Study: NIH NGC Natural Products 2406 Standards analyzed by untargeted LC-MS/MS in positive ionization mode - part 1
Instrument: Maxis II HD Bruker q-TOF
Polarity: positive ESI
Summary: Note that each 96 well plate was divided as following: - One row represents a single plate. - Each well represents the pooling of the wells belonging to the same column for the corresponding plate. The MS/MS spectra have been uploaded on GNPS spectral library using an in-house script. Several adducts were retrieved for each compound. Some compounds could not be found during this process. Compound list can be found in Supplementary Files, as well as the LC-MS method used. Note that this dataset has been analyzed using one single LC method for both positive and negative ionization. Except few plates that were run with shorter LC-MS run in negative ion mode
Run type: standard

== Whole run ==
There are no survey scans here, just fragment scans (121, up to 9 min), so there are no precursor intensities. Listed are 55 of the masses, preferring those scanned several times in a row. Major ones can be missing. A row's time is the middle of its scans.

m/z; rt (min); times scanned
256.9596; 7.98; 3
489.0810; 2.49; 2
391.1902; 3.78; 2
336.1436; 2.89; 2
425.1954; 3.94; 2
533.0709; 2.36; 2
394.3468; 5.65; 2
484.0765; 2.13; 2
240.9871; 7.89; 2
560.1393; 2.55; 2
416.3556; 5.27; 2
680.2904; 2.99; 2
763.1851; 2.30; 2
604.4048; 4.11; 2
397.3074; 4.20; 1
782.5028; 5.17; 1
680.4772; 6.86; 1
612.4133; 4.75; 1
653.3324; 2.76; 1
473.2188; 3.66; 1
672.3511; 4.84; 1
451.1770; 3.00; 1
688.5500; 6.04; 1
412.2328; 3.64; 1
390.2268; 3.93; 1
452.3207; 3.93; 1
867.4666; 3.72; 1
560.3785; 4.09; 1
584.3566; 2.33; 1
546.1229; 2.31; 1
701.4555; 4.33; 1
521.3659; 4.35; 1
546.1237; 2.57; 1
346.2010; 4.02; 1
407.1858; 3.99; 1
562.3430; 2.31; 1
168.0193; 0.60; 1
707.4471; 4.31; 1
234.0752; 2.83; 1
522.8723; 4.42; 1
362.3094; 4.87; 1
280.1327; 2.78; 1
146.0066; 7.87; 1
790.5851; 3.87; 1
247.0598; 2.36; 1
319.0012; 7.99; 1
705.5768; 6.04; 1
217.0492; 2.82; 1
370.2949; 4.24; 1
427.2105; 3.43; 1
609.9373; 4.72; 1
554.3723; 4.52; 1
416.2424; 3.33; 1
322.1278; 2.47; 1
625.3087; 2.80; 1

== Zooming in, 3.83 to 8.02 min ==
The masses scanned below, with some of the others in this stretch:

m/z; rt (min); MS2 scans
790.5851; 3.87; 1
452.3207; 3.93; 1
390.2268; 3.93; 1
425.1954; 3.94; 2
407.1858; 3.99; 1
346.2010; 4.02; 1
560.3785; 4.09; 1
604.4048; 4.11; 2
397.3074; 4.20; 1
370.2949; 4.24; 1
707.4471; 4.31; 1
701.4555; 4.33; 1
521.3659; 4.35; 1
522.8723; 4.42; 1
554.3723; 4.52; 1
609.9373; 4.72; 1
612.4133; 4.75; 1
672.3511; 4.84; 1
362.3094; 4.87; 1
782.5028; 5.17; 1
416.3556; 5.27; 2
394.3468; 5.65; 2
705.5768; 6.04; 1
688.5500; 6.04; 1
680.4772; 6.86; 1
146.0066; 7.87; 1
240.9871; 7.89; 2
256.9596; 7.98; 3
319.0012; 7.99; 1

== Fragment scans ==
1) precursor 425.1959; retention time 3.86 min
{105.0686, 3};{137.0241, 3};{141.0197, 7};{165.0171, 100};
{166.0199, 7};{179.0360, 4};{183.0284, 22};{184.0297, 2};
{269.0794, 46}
C25H29O6+; most likely C25H28O6 as [M+H]+. No structure assigned. Estimated probability 0.85.
Assigned peaks:
  269.0794 = C16H13O4+
  183.0284 = C8H7O5+
  179.0360 = C9H7O4+
  165.0171 = C8H5O4+
  141.0197 = C6H5O4+

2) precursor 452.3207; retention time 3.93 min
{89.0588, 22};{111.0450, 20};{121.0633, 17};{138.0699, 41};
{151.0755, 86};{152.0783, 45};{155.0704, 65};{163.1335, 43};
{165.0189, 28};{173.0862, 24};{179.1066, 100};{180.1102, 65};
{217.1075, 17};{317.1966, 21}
Likely Bis[2-(2-butoxyethoxy)ethyl] hexandioate, CCCCOCCOCCOC(=O)CCCCC(=O)OCCOCCOCCCC or a close isomer (C22H42O8, [M+NH4]+). A better scan would help confirm this. Estimated probability 0.78.
Structure candidates for C22H42O8 [M+NH4]+, most likely first:
  Bis[2-(2-butoxyethoxy)ethyl] hexandioate, CCCCOCCOCCOC(=O)CCCCC(=O)OCCOCCOCCCC (0.38)
  bis[2-[2-(2-methylpropoxy)ethoxy]ethyl] hexanedioate, CC(C)COCCOCCOC(=O)CCCCC(=O)OCCOCCOCC(C)C (0.06)
  bis[2-(2-butoxyethoxy)ethyl] 2-propylpropanedioate, CCCCOCCOCCOC(=O)C(CCC)C(=O)OCCOCCOCCCC (0.03)
  not listed (0.53)
Assigned peaks:
  217.1075 = C10H17O5+
  179.1066 = C11H15O2+
  165.0189 = C8H5O4+
  163.1335 = C8H19O3+
  155.0704 = C8H11O3+
  151.0755 = C9H11O2+
  121.0633 = C8H9O+
  111.0450 = C6H7O2+
  89.0588 = C4H9O2+

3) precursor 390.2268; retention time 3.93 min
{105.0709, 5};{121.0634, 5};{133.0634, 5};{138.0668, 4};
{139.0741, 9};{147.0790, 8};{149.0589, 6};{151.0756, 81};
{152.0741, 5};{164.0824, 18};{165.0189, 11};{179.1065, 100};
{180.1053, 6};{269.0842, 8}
[M+NH4]+ of C22H28O5; a weak lead is C=CCc1cc(OC)c(OC(C)Cc2ccc(OC)c(OC)c2)c(OC)c1 or something close to it. Estimated probability 0.51.
Structure candidates for C22H28O5 [M+NH4]+, most likely first:
  C=CCc1cc(OC)c(OC(C)Cc2ccc(OC)c(OC)c2)c(OC)c1 (0.43)
  C=CCc1ccc(OC(C)Cc2cc(OC)c(OC)c(OC)c2)c(OC)c1 (0.04)
  C=CCc1cc(OC)c(OC)c(OC(C)Cc2ccc(OC)c(OC)c2)c1 (in silico) (0.03)
  not listed (0.50)
Assigned peaks:
  179.1065 = C11H15O2+
  165.0189 = C8H5O4+
  151.0756 = C9H11O2+
  149.0589 = C9H9O2+
  147.0790 = C10H11O+
  139.0741 = C8H11O2+
  133.0634 = C9H9O+
  121.0634 = C8H9O+
  105.0709 = C8H9+

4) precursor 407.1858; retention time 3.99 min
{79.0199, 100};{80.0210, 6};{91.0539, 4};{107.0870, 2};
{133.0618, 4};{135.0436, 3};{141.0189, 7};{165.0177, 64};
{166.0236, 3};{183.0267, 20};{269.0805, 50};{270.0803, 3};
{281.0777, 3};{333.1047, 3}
Best ion formula, uncertain: C25H27O5+. Estimated probability 0.80.
Structure candidates for C25H26O5 [M+H]+, most likely first:
  Euchrenone A10, CC(C)=CCc1c(O)cc(O)c2c1OC(c1ccc3c(c1)C=CC(C)(C)O3)CC2=O (0.07)
  CC(C)=CC(=O)CC(C)=CCc1c(O)cc(O)c2c1OC(c1ccccc1)CC2=O (in silico) (0.04)
  not listed (0.89)
Assigned peaks:
  269.0805 = C16H13O4+
  183.0267 = C8H7O5+
  165.0177 = C8H5O4+
  141.0189 = C6H5O4+
  91.0539 = C7H7+

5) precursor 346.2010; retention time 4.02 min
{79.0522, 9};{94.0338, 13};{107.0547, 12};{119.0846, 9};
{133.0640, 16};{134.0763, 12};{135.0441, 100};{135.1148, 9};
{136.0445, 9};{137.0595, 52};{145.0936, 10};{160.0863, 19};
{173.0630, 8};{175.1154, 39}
The ion is C20H28NO4+. Estimated probability 0.99.
Assigned peaks:
  137.0595 = C8H9O2+
  135.0441 = C8H7O2+
  133.0640 = C9H9O+
  119.0846 = C9H11+

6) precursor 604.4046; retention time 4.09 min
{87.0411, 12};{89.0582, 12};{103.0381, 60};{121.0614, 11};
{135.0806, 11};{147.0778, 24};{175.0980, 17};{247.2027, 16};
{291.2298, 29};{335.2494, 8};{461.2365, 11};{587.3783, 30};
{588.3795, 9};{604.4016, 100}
Best ion formula, uncertain: C31H58NO10+. A better scan would help confirm this. Estimated probability 0.77.
Structure candidates for C31H54O10 [M+NH4]+, most likely first:
  CCCCCCCCCc1ccc(OCCOCCOCCOCCOCCOCCOCCOCC(=O)O)cc1 (0.10)
  not listed (0.90)
Assigned peaks:
  604.4016 = C31H58NO10+ precursor
  587.3783 = C31H55O10+ (NH3 lost)
  461.2365 = C22H37O10+
  291.2298 = C19H31O2+
  175.0980 = C8H15O4+
  135.0806 = C9H11O+
  103.0381 = C4H7O3+
  89.0582 = C4H9O2+

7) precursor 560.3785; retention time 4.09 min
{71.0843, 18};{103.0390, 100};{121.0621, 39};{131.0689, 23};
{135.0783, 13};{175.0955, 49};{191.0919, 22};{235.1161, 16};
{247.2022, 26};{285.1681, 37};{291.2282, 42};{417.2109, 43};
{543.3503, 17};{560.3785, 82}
[M+NH4]+ of C29H50O9; a weak lead is CCCCCCCCCc1ccc(OCCOCCOCCOCCOCCOCCOCC(=O)O)cc1 or something close to it. Estimated probability 0.52.
Structure candidates for C29H50O9 [M+NH4]+, most likely first:
  CCCCCCCCCc1ccc(OCCOCCOCCOCCOCCOCCOCC(=O)O)cc1 (0.36)
  CCC(C)CCC(CC)c1ccc(OCCOCCOCCOCCOCCOCCOCC(=O)O)cc1 (0.08)
  not listed (0.56)
Assigned peaks:
  560.3785 = C29H54NO9+ precursor
  543.3503 = C29H51O9+ (NH3 lost)
  417.2109 = C20H33O9+
  285.1681 = C15H25O5+
  235.1161 = C10H19O6+
  191.0919 = C8H15O5+
  175.0955 = C8H15O4+
  131.0689 = C6H11O3+
  103.0390 = C4H7O3+
  71.0843 = C5H11+

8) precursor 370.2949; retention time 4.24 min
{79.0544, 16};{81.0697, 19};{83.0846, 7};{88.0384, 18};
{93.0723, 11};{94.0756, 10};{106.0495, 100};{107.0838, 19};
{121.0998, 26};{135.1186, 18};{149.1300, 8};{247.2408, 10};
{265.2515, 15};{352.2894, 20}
The ion is C21H40NO4+. Estimated probability 1.00.
Assigned peaks:
  265.2515 = C18H33O+
  247.2408 = C18H31+
  135.1186 = C10H15+
  121.0998 = C9H13+
  107.0838 = C8H11+
  106.0495 = C3H8NO3+
  88.0384 = C3H6NO2+
  83.0846 = C6H11+
  81.0697 = C6H9+
  79.0544 = C6H7+

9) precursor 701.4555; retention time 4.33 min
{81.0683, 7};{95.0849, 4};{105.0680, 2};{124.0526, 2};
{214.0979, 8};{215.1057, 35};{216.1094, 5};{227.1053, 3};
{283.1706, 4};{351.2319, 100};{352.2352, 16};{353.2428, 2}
Best ion formula, uncertain: C48H61O4+. Another ion of the same compound would help confirm this. Estimated probability 0.50.
Assigned peaks:
  351.2319 = C24H31O2+
  283.1706 = C19H23O2+
  215.1057 = C14H15O2+
  95.0849 = C7H11+
  81.0683 = C6H9+

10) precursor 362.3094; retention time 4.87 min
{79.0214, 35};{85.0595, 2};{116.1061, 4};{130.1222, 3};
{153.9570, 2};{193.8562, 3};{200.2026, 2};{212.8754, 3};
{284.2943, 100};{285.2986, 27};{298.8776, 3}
Best ion formula, uncertain: C23H40NO2+. A better scan would help confirm this.

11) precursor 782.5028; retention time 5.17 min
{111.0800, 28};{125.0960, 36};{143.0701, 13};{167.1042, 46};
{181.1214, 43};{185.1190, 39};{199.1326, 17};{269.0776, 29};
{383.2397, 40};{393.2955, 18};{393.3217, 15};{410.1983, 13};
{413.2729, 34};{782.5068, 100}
The ion is C42H72NO12+. Estimated probability 0.99. Likely class: Macrolides and analogues.
Assigned peaks:
  782.5068 = C42H72NO12+ precursor
  393.3217 = C21H45O6+
  393.2955 = C24H41O4+
  199.1326 = C11H19O3+
  185.1190 = C10H17O3+
  181.1214 = C11H17O2+
  143.0701 = C7H11O3+
  125.0960 = C8H13O+
  111.0800 = C7H11O+

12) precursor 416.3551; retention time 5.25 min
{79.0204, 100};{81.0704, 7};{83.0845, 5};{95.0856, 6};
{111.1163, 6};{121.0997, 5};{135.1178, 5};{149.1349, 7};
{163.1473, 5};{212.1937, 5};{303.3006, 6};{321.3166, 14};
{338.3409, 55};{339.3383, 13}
Best ion formula, uncertain: C27H46NO2+. A better scan would help confirm this. Some main peaks are unassigned, so the spectrum may be mixed.

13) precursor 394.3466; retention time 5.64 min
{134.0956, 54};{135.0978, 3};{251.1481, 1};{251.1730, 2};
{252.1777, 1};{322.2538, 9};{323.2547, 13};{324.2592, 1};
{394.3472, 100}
Tentatively DODPA, CC(C)(C)CC(C)(C)c1ccc(Nc2ccc(C(C)(C)CC(C)(C)C)cc2)cc1 (C28H43N, [M+H]+). Estimated probability 0.51. Likely class: Benzene and substituted derivatives. A better scan would help confirm this.
Structure candidates for C28H43N [M+H]+, most likely first:
  DODPA, CC(C)(C)CC(C)(C)c1ccc(Nc2ccc(C(C)(C)CC(C)(C)C)cc2)cc1 (0.51)
  CCC(C)(C)C(C)(C)c1ccc(Nc2ccc(C(C)(C)C(C)(C)CC)cc2)cc1 (0.04)
  CCCCCC(C)(C)c1ccc(Nc2ccc(C(C)(C)CCCCC)cc2)cc1 (0.03)
  not listed (0.42)
Assigned peaks:
  394.3472 = C28H44N+ precursor
  322.2538 = C23H32N+ (C5H12 lost)
  134.0956 = C9H12N+

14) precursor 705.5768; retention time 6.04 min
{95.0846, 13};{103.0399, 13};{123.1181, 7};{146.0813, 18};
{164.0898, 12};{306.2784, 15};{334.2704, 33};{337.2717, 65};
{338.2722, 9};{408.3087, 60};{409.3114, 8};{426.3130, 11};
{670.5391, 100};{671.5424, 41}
Best ion formula, uncertain: C42H77N2O6+. Another ion of the same compound would help confirm this. Estimated probability 0.72.
Assigned peaks:
  670.5391 = C42H72NO5+ (H2O + NH3 lost)
  408.3087 = C24H42NO4+
  306.2784 = C20H36NO+
  164.0898 = C6H14NO4+
  146.0813 = C6H12NO3+
  123.1181 = C9H15+
  103.0399 = C4H7O3+
  95.0846 = C7H11+

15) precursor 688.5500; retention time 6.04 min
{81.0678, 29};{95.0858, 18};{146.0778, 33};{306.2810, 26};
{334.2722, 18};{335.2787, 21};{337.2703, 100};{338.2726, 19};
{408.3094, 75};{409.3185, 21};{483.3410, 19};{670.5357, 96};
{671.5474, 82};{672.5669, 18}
Best ion formula, uncertain: C42H74NO6+. Estimated probability 0.78.
Assigned peaks:
  670.5357 = C42H72NO5+ (H2O lost)
  408.3094 = C24H42NO4+
  337.2703 = C21H37O3+
  335.2787 = C18H39O5+
  334.2722 = C21H36NO2+
  306.2810 = C20H36NO+
  95.0858 = C7H11+

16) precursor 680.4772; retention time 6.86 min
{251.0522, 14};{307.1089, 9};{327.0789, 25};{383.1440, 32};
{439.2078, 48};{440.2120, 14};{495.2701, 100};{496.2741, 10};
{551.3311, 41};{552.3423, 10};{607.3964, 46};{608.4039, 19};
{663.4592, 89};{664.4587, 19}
[M+NH4]+ of C42H63O4P, probably Tris(2,4-di-tert-butylphenyl)phosphate, CC(C)(C)c1ccc(OP(=O)(Oc2ccc(C(C)(C)C)cc2C(C)(C)C)Oc2ccc(C(C)(C)C)cc2C(C)(C)C)c(C(C)(C)C)c1. Estimated probability 0.83.
Structure candidates for C42H63O4P [M+NH4]+, most likely first:
  Tris(2,4-di-tert-butylphenyl)phosphate, CC(C)(C)c1ccc(OP(=O)(Oc2ccc(C(C)(C)C)cc2C(C)(C)C)Oc2ccc(C(C)(C)C)cc2C(C)(C)C)c(C(C)(C)C)c1 (0.83)
  not listed (0.17)
Assigned peaks:
  663.4592 = C42H64O4P+ (NH3 lost)
  607.3964 = C38H56O4P+ (C4H11N lost)
  551.3311 = C34H48O4P+
  495.2701 = C30H40O4P+
  439.2078 = C26H32O4P+
  383.1440 = C22H24O4P+

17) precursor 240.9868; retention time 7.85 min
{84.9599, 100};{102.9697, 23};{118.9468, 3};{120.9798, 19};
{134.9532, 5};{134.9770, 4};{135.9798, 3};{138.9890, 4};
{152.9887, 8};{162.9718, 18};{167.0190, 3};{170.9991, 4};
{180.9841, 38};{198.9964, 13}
Likely inorganic or metal-containing ion. Estimated probability 0.80.

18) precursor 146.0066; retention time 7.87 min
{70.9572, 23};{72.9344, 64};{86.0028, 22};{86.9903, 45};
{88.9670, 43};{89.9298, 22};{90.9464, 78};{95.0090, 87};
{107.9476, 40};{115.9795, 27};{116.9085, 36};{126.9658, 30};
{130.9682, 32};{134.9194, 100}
Likely inorganic or metal-containing ion. A better scan would help confirm this. Estimated probability 0.66.

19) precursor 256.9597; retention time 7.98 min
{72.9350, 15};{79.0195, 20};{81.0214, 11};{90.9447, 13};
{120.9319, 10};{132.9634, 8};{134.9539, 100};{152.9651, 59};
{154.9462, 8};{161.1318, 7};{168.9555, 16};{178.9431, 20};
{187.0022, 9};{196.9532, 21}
Likely inorganic or metal-containing ion. A better scan would help confirm this. Estimated probability 0.78.

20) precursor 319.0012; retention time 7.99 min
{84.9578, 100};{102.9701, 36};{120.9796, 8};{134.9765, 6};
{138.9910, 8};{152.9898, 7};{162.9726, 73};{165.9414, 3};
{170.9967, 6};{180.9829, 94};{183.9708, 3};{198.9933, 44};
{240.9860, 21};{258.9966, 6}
Likely inorganic or metal-containing ion. Estimated probability 0.80.

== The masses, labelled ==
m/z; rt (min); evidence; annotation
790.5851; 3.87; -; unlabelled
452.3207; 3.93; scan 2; likely Bis[2-(2-butoxyethoxy)ethyl] hexandioate or an isomer, C22H42O8 [M+NH4]+, usually a lab contaminant
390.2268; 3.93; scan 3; tentatively C=CCc1cc(OC)c(OC(C)Cc2ccc(OC)c(OC)c2)c(OC)c1 or an isomer, C22H28O5 [M+NH4]+
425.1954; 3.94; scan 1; probably C25H28O6 [M+H]+
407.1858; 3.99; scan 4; tentatively C25H27O5+
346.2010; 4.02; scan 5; C20H28NO4+
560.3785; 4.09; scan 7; tentatively CCCCCCCCCc1ccc(OCCOCCOCCOCCOCCOCCOCC(=O)O)cc1 or an isomer, C29H50O9 [M+NH4]+, usually a lab contaminant
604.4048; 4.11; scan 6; tentatively C31H58NO10+
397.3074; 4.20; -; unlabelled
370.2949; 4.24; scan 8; C21H40NO4+
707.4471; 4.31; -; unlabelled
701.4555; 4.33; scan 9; tentatively C48H61O4+
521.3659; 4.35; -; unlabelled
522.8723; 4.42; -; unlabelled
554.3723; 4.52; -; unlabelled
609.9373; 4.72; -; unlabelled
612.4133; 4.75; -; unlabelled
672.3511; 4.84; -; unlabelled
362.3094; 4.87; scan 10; tentatively C23H40NO2+
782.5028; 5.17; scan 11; C42H72NO12+
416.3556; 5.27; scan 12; tentatively C27H46NO2+ (the spectrum may be mixed)
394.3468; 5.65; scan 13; tentatively DODPA, C28H43N [M+H]+, usually a lab contaminant
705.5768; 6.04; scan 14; tentatively C42H77N2O6+
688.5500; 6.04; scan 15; tentatively C42H74NO6+
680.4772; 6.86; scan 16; likely Tris(2,4-di-tert-butylphenyl)phosphate, C42H63O4P [M+NH4]+, usually a lab contaminant
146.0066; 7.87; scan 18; probably an inorganic or metal-containing ion
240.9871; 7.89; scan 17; probably an inorganic or metal-containing ion
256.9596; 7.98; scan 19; probably an inorganic or metal-containing ion
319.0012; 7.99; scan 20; probably an inorganic or metal-containing ion